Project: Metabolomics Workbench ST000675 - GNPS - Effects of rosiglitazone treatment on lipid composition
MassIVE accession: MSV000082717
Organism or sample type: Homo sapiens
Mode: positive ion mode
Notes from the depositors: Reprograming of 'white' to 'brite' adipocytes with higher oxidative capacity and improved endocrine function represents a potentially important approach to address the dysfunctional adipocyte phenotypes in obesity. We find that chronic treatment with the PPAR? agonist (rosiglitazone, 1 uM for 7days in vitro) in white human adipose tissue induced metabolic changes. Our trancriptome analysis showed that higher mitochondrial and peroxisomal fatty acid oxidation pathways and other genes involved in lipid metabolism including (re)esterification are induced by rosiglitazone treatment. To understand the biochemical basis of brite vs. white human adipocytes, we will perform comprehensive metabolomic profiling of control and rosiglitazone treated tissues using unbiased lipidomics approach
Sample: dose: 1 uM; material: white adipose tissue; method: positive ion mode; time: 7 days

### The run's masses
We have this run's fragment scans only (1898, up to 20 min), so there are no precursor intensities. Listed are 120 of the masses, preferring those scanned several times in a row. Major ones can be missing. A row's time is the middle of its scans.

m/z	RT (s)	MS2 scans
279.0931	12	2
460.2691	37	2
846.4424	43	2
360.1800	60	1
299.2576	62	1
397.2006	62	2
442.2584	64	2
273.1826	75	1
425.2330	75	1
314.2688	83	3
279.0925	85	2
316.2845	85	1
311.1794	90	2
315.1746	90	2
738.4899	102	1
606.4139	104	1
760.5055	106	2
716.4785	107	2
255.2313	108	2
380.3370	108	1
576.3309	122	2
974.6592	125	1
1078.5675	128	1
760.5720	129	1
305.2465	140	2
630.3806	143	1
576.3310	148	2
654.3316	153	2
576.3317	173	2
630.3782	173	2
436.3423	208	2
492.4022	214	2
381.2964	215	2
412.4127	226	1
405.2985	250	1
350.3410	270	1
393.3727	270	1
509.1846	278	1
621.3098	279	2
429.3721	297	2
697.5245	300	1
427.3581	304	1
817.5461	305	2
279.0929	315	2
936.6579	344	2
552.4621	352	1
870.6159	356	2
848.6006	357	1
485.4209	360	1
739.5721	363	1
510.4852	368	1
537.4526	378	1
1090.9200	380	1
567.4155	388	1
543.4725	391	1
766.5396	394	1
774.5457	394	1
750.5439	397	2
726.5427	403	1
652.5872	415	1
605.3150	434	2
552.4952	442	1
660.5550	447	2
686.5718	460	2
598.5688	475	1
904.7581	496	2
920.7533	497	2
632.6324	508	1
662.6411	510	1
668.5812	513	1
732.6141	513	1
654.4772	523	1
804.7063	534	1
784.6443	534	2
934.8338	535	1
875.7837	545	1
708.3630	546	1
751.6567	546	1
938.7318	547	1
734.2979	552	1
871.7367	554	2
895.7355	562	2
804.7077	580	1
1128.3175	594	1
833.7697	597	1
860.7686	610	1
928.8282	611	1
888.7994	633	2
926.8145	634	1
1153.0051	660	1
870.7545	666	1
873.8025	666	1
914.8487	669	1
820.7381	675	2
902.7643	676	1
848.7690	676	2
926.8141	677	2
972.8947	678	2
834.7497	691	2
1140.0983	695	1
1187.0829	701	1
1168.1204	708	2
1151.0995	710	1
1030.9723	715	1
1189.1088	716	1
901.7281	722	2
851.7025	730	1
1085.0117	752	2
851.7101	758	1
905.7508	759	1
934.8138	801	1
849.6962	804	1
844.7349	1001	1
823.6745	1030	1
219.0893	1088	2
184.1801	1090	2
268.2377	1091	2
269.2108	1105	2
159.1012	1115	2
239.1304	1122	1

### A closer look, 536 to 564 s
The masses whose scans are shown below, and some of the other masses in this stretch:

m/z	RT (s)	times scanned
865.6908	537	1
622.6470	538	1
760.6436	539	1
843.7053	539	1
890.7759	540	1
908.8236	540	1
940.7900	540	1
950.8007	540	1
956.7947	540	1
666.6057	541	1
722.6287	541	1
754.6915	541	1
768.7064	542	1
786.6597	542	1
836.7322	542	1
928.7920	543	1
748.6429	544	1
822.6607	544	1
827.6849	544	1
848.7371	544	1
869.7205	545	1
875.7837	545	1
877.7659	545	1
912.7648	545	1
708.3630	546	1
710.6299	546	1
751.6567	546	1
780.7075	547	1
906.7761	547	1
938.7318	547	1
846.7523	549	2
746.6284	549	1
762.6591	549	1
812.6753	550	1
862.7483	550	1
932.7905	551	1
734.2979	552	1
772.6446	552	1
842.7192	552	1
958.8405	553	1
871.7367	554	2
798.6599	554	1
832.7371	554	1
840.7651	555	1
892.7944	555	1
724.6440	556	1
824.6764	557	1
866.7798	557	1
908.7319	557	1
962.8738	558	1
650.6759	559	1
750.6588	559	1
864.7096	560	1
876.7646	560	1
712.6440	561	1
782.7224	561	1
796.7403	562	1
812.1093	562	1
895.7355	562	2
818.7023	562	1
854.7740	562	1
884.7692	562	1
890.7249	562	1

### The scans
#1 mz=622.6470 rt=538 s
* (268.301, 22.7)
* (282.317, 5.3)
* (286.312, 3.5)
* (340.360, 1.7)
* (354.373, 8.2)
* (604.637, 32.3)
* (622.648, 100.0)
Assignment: Likely formula C41H83NO2 ([M+H]+, ion C41H84NO2+). Class: Fatty Acyls.
Structure candidates for C41H83NO2 [M+H]+, most likely first:
  CCCCCCCCCCCCCCCCCCCCCCC(=O)NC(C)C(O)CCCCCCCCCCCCCCC (in silico), p=19%
  something else, p=81%
Peak assignments:
  m/z 268.301 C18H38N+
  m/z 282.317 C19H40N+
  m/z 286.312 C18H40NO+
  m/z 354.373 C23H48NO+
  m/z 604.637 C41H82NO+ (loss of H2O)
  m/z 622.648 C41H84NO2+ precursor

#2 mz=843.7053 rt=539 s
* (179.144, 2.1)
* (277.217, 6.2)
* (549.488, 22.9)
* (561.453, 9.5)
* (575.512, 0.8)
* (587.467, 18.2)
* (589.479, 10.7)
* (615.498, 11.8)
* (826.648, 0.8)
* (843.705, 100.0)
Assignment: Tentative composition C51H96NaO7+.
Peak assignments:
  m/z 179.144 C12H19O+
  m/z 277.217 C18H29O2+
  m/z 561.453 C35H61O5+
  m/z 587.467 C35H64NaO5+
  m/z 615.498 C37H68NaO5+
  m/z 843.705 C51H96NaO7+ precursor

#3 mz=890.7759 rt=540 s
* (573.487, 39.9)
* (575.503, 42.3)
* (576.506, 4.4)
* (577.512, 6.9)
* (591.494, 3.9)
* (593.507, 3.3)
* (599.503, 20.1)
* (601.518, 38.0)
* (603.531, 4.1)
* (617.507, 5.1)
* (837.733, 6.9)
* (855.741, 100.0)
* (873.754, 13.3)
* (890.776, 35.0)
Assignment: Likely formula C55H100O7 ([M+NH4]+, ion C55H104NO7+). Class: Glycerolipids.
Peak assignments:
  m/z 573.487 C37H65O4+
  m/z 575.503 C37H67O4+
  m/z 601.518 C39H69O4+
  m/z 837.733 C55H97O5+ (loss of 2 H2O + NH3)
  m/z 855.741 C55H99O6+ (loss of H2O + NH3)
  m/z 873.754 C55H101O7+ (loss of NH3)
  m/z 890.776 C55H104NO7+ precursor

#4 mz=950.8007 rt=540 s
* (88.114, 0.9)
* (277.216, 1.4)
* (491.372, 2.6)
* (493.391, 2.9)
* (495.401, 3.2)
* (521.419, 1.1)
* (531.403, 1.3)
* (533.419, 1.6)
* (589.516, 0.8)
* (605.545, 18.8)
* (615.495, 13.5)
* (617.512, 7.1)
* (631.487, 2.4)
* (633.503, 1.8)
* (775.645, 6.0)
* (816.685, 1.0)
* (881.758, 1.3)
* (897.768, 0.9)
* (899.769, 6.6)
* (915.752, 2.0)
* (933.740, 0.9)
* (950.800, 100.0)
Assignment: Tentative composition C57H108NO9+.

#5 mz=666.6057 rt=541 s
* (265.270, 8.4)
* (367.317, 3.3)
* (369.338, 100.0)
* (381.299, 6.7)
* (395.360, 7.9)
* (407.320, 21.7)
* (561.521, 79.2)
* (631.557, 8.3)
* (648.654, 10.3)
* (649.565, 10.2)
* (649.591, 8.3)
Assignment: Appears at about the same time as scan 1, and together they fit one molecule, C41H83NO2, as [M+H]+ there and [M+2Na-H]+ here. Without that clue: Tentative composition C41H80NO5+. Another ion of the same compound would help confirm this.

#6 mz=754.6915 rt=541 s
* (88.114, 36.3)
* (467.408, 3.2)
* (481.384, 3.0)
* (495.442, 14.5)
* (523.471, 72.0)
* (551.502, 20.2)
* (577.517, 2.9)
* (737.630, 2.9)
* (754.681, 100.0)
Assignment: Ion formula C46H92NO6+; adduct and structure open. Class: Glycerolipids.
Peak assignments:
  m/z 467.408 C29H55O4+
  m/z 495.442 C31H59O4+
  m/z 523.471 C33H63O4+
  m/z 551.502 C35H67O4+

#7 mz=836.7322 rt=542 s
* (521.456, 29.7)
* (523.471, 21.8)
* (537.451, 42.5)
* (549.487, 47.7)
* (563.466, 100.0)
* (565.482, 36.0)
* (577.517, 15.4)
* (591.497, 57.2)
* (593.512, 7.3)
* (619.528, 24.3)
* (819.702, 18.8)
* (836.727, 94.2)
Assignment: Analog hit: TG 47:1 | [M+NH4]+ | delta +27.9949 | +CO. So [M+NH4]+ of C51H94O7. The scaffold is a hypothesis.
Peak assignments:
  m/z 521.456 C33H61O4+
  m/z 523.471 C33H63O4+
  m/z 537.451 C33H61O5+
  m/z 549.487 C35H65O4+
  m/z 563.466 C35H63O5+
  m/z 565.482 C35H65O5+
  m/z 577.517 C37H69O4+
  m/z 591.497 C37H67O5+
  m/z 619.528 C39H71O5+
  m/z 836.727 C51H98NO7+ precursor

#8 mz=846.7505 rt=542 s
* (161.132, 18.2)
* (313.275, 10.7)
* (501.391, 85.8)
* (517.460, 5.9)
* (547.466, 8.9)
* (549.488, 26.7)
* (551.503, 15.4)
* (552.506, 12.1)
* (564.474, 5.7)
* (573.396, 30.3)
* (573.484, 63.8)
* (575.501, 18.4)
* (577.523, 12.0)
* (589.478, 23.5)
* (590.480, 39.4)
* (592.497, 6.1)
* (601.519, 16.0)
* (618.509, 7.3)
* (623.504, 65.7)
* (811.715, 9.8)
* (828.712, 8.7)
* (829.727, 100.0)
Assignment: Precursor ion composition C53H100NO6+; no structure assigned.
Peak assignments:
  m/z 161.132 C12H17+
  m/z 313.275 C19H37O3+
  m/z 517.460 C34H61O3+
  m/z 549.488 C35H65O4+
  m/z 551.503 C35H67O4+
  m/z 575.501 C37H67O4+
  m/z 577.523 C37H69O4+
  m/z 590.480 C36H64NO5+
  m/z 592.497 C36H66NO5+
  m/z 601.519 C39H69O4+
  m/z 618.509 C38H68NO5+
  m/z 811.715 C53H95O5+ (loss of H2O + NH3)
  m/z 829.727 C53H97O6+ (loss of NH3)

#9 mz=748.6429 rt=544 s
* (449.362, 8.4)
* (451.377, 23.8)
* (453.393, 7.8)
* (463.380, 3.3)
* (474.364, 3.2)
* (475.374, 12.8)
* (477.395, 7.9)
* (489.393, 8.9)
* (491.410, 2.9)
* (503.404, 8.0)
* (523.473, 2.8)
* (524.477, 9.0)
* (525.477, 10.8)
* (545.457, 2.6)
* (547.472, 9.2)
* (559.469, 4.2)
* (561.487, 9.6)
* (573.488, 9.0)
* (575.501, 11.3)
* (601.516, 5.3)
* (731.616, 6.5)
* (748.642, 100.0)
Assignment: Tentative composition C46H86NO6+. Class: Glycerolipids.
Peak assignments:
  m/z 449.362 C28H49O4+
  m/z 451.377 C28H51O4+
  m/z 453.393 C28H53O4+
  m/z 463.380 C29H51O4+
  m/z 477.395 C30H53O4+
  m/z 489.393 C31H53O4+
  m/z 491.410 C31H55O4+
  m/z 523.473 C33H63O4+
  m/z 545.457 C35H61O4+
  m/z 547.472 C35H63O4+
  m/z 559.469 C36H63O4+ (loss of C10H23NO2)
  m/z 561.487 C36H65O4+ (loss of C10H21NO2)
  m/z 573.488 C37H65O4+ (loss of C9H21NO2)
  m/z 575.501 C37H67O4+ (loss of C9H19NO2)
  m/z 601.516 C39H69O4+ (loss of C7H17NO2)
  m/z 731.616 C46H83O6+ (loss of NH3)
  m/z 748.642 C46H86NO6+ precursor

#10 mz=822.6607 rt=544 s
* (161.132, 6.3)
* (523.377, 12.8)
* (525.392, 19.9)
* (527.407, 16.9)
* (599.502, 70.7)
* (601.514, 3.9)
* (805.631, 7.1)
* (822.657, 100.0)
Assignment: Likely formula C52H84O6 ([M+NH4]+, ion C52H88NO6+). Class: Glycerolipids.
Peak assignments:
  m/z 161.132 C12H17+
  m/z 523.377 C34H51O4+
  m/z 525.392 C34H53O4+
  m/z 527.407 C34H55O4+
  m/z 599.502 C39H67O4+
  m/z 805.631 C52H85O6+ (loss of NH3)
  m/z 822.657 C52H88NO6+ precursor

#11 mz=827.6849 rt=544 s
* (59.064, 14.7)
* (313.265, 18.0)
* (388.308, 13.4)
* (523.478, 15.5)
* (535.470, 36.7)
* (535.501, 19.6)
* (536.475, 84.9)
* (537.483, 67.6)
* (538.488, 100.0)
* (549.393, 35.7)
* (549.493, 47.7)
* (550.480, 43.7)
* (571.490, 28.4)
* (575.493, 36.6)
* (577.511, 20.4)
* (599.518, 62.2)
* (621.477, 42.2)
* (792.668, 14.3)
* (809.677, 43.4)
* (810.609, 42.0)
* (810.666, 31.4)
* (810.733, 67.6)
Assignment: Ion formula C51H91N2O6+; adduct and structure open. Another ion of the same compound would help confirm this.
Peak assignments:
  m/z 313.265 C21H33N2+
  m/z 388.308 C21H42NO5+
  m/z 523.478 C36H61NO+•
  m/z 535.501 C37H63N2+
  m/z 538.488 C36H62N2O+•
  m/z 549.393 C31H53N2O6+
  m/z 549.493 C38H63NO+•
  m/z 550.480 C34H64NO4+
  m/z 571.490 C34H67O6+
  m/z 575.493 C36H65NO4+•
  m/z 577.511 C39H65N2O+
  m/z 599.518 C38H67N2O3+
  m/z 809.677 C51H89N2O5+ (loss of H2O)
  m/z 810.666 C51H88NO6+ (loss of NH3)

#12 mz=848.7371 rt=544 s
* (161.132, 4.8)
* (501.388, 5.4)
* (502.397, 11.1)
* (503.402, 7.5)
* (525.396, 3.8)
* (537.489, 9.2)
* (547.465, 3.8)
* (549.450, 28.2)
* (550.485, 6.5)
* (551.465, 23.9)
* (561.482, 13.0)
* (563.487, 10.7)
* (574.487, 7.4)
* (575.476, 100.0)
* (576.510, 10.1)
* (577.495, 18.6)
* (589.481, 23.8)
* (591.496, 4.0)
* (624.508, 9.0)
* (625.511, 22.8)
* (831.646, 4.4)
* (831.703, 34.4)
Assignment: Tentative composition C52H98NO7+. This scan alone may not settle the call.
Peak assignments:
  m/z 161.132 C12H17+
  m/z 537.489 C34H65O4+
  m/z 549.450 C34H61O5+
  m/z 550.485 C34H64NO4+
  m/z 551.465 C34H63O5+
  m/z 563.487 C32H67O7+
  m/z 574.487 C36H64NO4+
  m/z 576.510 C37H68O4+•
  m/z 589.481 C37H65O5+
  m/z 591.496 C37H67O5+
  m/z 831.703 C52H95O7+ (loss of NH3)

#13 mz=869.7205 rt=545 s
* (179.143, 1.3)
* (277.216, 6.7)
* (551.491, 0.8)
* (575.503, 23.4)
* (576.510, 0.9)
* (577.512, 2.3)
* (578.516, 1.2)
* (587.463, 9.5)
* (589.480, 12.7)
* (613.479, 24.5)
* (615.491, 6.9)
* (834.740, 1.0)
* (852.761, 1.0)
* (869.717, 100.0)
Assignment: Tentative composition C55H97O7+.
Peak assignments:
  m/z 179.143 C12H19O+
  m/z 277.216 C18H29O2+
  m/z 575.503 C37H67O4+
  m/z 589.480 C37H65O5+
  m/z 613.479 C39H65O5+
  m/z 869.717 C55H97O7+ precursor

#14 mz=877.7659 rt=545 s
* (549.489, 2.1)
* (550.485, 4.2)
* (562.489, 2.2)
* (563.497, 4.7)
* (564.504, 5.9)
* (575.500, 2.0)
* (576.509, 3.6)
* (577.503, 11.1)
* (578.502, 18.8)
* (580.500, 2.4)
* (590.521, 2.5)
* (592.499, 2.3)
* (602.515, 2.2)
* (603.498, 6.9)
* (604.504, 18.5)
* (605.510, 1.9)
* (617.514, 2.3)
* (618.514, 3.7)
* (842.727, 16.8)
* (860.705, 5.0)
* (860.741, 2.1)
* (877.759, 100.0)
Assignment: Losses from the precursor: NH3 to 860.741, H2O + NH3 to 842.727.

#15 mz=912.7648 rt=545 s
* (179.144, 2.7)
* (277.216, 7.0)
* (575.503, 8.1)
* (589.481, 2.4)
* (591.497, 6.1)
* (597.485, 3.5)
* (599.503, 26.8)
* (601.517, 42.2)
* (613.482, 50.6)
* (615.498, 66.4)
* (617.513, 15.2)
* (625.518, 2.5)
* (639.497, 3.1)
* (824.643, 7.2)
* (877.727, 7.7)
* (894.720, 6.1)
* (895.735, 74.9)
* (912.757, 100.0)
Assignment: Level 3: C57H98O7 | [M+NH4]+ | TG 54:6;O or isomer. Compound class: triacylglycerol.
Peak assignments:
  m/z 277.216 C18H29O2+
  m/z 601.517 C39H69O4+
  m/z 613.482 C39H65O5+
  m/z 615.498 C39H67O5+
  m/z 895.735 C57H99O7+ (loss of NH3)
  m/z 912.757 C57H102NO7+ precursor

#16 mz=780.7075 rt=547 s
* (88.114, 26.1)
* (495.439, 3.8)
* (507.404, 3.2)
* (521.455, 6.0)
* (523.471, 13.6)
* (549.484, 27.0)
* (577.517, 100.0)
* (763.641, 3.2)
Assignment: Likely formula C48H90O6 ([M+NH4]+, ion C48H94NO6+). Class: Glycerolipids.
Peak assignments:
  m/z 521.455 C33H61O4+
  m/z 523.471 C33H63O4+
  m/z 577.517 C37H69O4+

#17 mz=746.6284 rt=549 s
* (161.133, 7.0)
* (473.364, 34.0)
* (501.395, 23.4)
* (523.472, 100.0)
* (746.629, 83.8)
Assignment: Likely formula C46H80O6 ([M+NH4]+, ion C46H84NO6+). Class: Glycerolipids.
Structure candidates for C46H80O6 [M+NH4]+, most likely first:
  CCCCCCCCCCCCCCCC(=O)OCC(COC(=O)CCCCCCCCCCCCC)OC(=O)C(C)c1ccc(CC(C)C)cc1 (in silico), p=15%
  CCCCCCCCCCCCCCCC(=O)OCC(COC(=O)C(C)c1ccc(CC(C)C)cc1)OC(=O)CCCCCCCCCCCCC (in silico), p=4%
  something else, p=81%
Peak assignments:
  m/z 161.133 C12H17+
  m/z 473.364 C30H49O4+
  m/z 501.395 C32H53O4+
  m/z 523.472 C33H63O4+
  m/z 746.629 C46H84NO6+ precursor

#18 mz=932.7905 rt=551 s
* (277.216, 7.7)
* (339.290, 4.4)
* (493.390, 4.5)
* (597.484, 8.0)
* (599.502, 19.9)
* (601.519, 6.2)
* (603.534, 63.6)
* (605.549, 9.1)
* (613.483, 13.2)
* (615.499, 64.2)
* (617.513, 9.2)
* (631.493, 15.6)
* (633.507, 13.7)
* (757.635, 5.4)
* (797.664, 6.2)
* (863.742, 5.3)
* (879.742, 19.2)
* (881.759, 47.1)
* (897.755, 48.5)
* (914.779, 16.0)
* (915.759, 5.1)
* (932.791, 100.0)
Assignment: Ion formula C57H106NO8+; adduct and structure open. Class: Glycerolipids.
Peak assignments:
  m/z 277.216 C18H29O2+
  m/z 339.290 C21H39O3+
  m/z 493.390 C30H53O5+
  m/z 599.502 C39H67O4+
  m/z 601.519 C39H69O4+
  m/z 603.534 C39H71O4+
  m/z 605.549 C39H73O4+
  m/z 615.499 C39H67O5+
  m/z 617.513 C39H69O5+
  m/z 631.493 C39H67O6+
  m/z 633.507 C39H69O6+
  m/z 757.635 C48H85O6+ (loss of C9H21NO2)
  m/z 879.742 C57H99O6+ (loss of 2 H2O + NH3)
  m/z 897.755 C57H101O7+ (loss of H2O + NH3)
  m/z 914.779 C57H104NO7+ (loss of H2O)
  m/z 932.791 C57H106NO8+ precursor

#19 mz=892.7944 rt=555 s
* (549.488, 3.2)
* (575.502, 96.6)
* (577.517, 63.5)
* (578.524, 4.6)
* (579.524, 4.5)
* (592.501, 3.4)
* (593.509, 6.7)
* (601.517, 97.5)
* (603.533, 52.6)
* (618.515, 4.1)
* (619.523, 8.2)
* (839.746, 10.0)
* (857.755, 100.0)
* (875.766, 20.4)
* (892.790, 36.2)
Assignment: Likely formula C55H102O7 ([M+NH4]+, ion C55H106NO7+). Class: Glycerolipids.
Peak assignments:
  m/z 575.502 C37H67O4+
  m/z 577.517 C37H69O4+
  m/z 603.533 C39H71O4+
  m/z 839.746 C55H99O5+ (loss of 2 H2O + NH3)
  m/z 857.755 C55H101O6+ (loss of H2O + NH3)
  m/z 875.766 C55H103O7+ (loss of NH3)
  m/z 892.790 C55H106NO7+ precursor

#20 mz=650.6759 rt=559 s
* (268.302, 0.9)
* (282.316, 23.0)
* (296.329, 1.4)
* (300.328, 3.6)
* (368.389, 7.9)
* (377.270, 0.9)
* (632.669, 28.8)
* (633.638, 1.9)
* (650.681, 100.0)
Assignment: Likely formula C43H87NO2 ([M+H]+, ion C43H88NO2+). Class: Sphingolipids.
Structure candidates for C43H87NO2 [M+H]+, most likely first:
  CCCCCCCCCCCCCCCCCCCCCCCC(=O)NC(CC)C(O)CCCCCCCCCCCCCCC (in silico), p=8%
  CCCCCCCCCCCCCCCCCCCCCCCC(=O)NC(C)C(O)CCCCCCCCCCCCCCCC (in silico), p=7%
  something else, p=85%
Peak assignments:
  m/z 282.316 C19H40N+
  m/z 300.328 C19H42NO+
  m/z 368.389 C24H50NO+
  m/z 632.669 C43H86NO+ (loss of H2O)
  m/z 650.681 C43H88NO2+ precursor

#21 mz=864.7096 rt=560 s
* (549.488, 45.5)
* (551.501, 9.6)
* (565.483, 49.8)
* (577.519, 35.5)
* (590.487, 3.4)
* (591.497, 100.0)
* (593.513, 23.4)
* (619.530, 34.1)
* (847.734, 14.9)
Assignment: Tentative composition C55H94NO6+.
Peak assignments:
  m/z 549.488 C35H65O4+
  m/z 551.501 C35H67O4+
  m/z 565.483 C35H65O5+
  m/z 577.519 C37H69O4+
  m/z 591.497 C37H67O5+
  m/z 593.513 C37H69O5+
  m/z 619.530 C39H71O5+

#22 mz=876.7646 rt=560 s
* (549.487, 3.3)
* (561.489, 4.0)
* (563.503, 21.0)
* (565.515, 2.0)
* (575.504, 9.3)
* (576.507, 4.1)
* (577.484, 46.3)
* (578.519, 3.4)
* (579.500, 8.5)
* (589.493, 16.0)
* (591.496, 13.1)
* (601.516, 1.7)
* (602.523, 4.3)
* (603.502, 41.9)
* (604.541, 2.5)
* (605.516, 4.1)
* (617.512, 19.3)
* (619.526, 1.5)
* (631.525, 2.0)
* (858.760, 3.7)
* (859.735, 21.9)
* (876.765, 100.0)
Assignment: Ion formula C54H102NO7+; adduct and structure open. Class: Glycerolipids.
Peak assignments:
  m/z 549.487 C35H65O4+
  m/z 561.489 C36H65O4+
  m/z 563.503 C36H67O4+
  m/z 575.504 C37H67O4+
  m/z 577.484 C36H65O5+
  m/z 579.500 C36H67O5+
  m/z 591.496 C37H67O5+
  m/z 603.502 C38H67O5+
  m/z 605.516 C38H69O5+
  m/z 617.512 C39H69O5+
  m/z 858.760 C54H100NO6+ (loss of H2O)
  m/z 859.735 C54H99O7+ (loss of NH3)
  m/z 876.765 C54H102NO7+ precursor

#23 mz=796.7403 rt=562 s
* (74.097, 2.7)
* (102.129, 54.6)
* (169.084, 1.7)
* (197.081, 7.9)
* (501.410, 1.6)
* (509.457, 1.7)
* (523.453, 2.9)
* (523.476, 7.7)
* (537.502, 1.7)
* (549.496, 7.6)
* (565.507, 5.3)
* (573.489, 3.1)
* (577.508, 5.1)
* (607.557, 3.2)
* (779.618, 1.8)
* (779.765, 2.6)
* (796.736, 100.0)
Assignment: Tentative composition C49H98NO6+.

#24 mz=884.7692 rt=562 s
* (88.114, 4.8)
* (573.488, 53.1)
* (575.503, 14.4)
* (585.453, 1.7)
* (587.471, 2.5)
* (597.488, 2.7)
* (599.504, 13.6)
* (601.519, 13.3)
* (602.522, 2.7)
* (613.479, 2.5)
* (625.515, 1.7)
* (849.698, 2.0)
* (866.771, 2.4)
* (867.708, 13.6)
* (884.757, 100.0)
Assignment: [M+NH4]+ of TG 53:5, C56H98O6 (rule-based lipid annotation). Sum composition; the individual chains are not resolved.
Peak assignments:
  m/z 573.488 C37H65O4+
  m/z 575.503 C37H67O4+
  m/z 587.471 C37H63O5+
  m/z 597.488 C39H65O4+
  m/z 599.504 C39H67O4+
  m/z 601.519 C39H69O4+

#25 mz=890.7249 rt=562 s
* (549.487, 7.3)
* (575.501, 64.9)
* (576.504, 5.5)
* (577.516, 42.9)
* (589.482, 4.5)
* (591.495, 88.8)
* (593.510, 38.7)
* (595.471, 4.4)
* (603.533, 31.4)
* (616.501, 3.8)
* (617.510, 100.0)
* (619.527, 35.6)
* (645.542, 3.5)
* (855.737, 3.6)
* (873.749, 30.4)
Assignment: Tentative composition C57H96NO6+.
Peak assignments:
  m/z 549.487 C35H65O4+
  m/z 575.501 C37H67O4+
  m/z 577.516 C37H69O4+
  m/z 589.482 C37H65O5+
  m/z 591.495 C37H67O5+
  m/z 595.471 C39H63O4+
  m/z 603.533 C39H71O4+
  m/z 617.510 C39H69O5+
  m/z 619.527 C39H71O5+

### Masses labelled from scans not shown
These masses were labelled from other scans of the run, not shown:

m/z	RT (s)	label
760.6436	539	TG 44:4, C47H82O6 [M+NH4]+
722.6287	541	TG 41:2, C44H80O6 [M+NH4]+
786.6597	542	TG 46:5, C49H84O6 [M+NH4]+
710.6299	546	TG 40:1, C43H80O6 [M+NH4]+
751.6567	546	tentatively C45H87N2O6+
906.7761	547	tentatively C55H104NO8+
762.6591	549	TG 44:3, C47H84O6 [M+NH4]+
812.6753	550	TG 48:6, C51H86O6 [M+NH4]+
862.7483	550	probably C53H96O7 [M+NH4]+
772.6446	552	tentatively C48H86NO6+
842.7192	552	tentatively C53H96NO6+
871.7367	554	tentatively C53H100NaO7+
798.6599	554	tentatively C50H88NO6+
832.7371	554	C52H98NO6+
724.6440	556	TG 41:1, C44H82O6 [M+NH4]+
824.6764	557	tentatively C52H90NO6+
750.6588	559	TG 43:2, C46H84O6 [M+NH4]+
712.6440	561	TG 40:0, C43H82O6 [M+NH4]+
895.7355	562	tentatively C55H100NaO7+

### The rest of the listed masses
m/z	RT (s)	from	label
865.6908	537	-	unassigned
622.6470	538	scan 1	probably C41H83NO2 [M+H]+
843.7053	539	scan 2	tentatively C51H96NaO7+
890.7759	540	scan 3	probably C55H100O7 [M+NH4]+
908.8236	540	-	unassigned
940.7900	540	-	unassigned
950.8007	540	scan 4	tentatively C57H108NO9+
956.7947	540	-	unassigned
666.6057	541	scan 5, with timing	tentatively C41H80NO5+, though it may just be [M+2Na-H]+ of the molecule that gives 622.6470 (C41H83NO2)
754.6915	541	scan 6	C46H92NO6+
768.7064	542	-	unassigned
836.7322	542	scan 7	probably C51H94O7 [M+NH4]+
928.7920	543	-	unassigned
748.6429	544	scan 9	tentatively C46H86NO6+
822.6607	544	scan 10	probably C52H84O6 [M+NH4]+
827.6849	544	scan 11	probably C51H91N2O6+
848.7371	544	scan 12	tentatively C52H98NO7+
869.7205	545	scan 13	tentatively C55H97O7+
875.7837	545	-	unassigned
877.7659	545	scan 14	unassigned
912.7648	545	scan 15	tentatively TG 54:6;O or an isomer, C57H98O7 [M+NH4]+
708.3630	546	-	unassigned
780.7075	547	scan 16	probably C48H90O6 [M+NH4]+
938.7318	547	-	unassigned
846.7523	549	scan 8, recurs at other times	C53H100NO6+ (perhaps background, or a peak's tail)
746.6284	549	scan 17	probably C46H80O6 [M+NH4]+
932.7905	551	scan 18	C57H106NO8+
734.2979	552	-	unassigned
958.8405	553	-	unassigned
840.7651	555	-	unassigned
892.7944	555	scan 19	probably C55H102O7 [M+NH4]+
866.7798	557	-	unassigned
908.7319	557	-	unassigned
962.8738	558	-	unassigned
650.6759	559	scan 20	probably C43H87NO2 [M+H]+
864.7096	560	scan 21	tentatively C55H94NO6+
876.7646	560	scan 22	C54H102NO7+
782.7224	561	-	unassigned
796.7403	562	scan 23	tentatively C49H98NO6+
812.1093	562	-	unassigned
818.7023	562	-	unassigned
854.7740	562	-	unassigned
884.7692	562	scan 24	TG 53:5, C56H98O6 [M+NH4]+
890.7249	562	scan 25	tentatively C57H96NO6+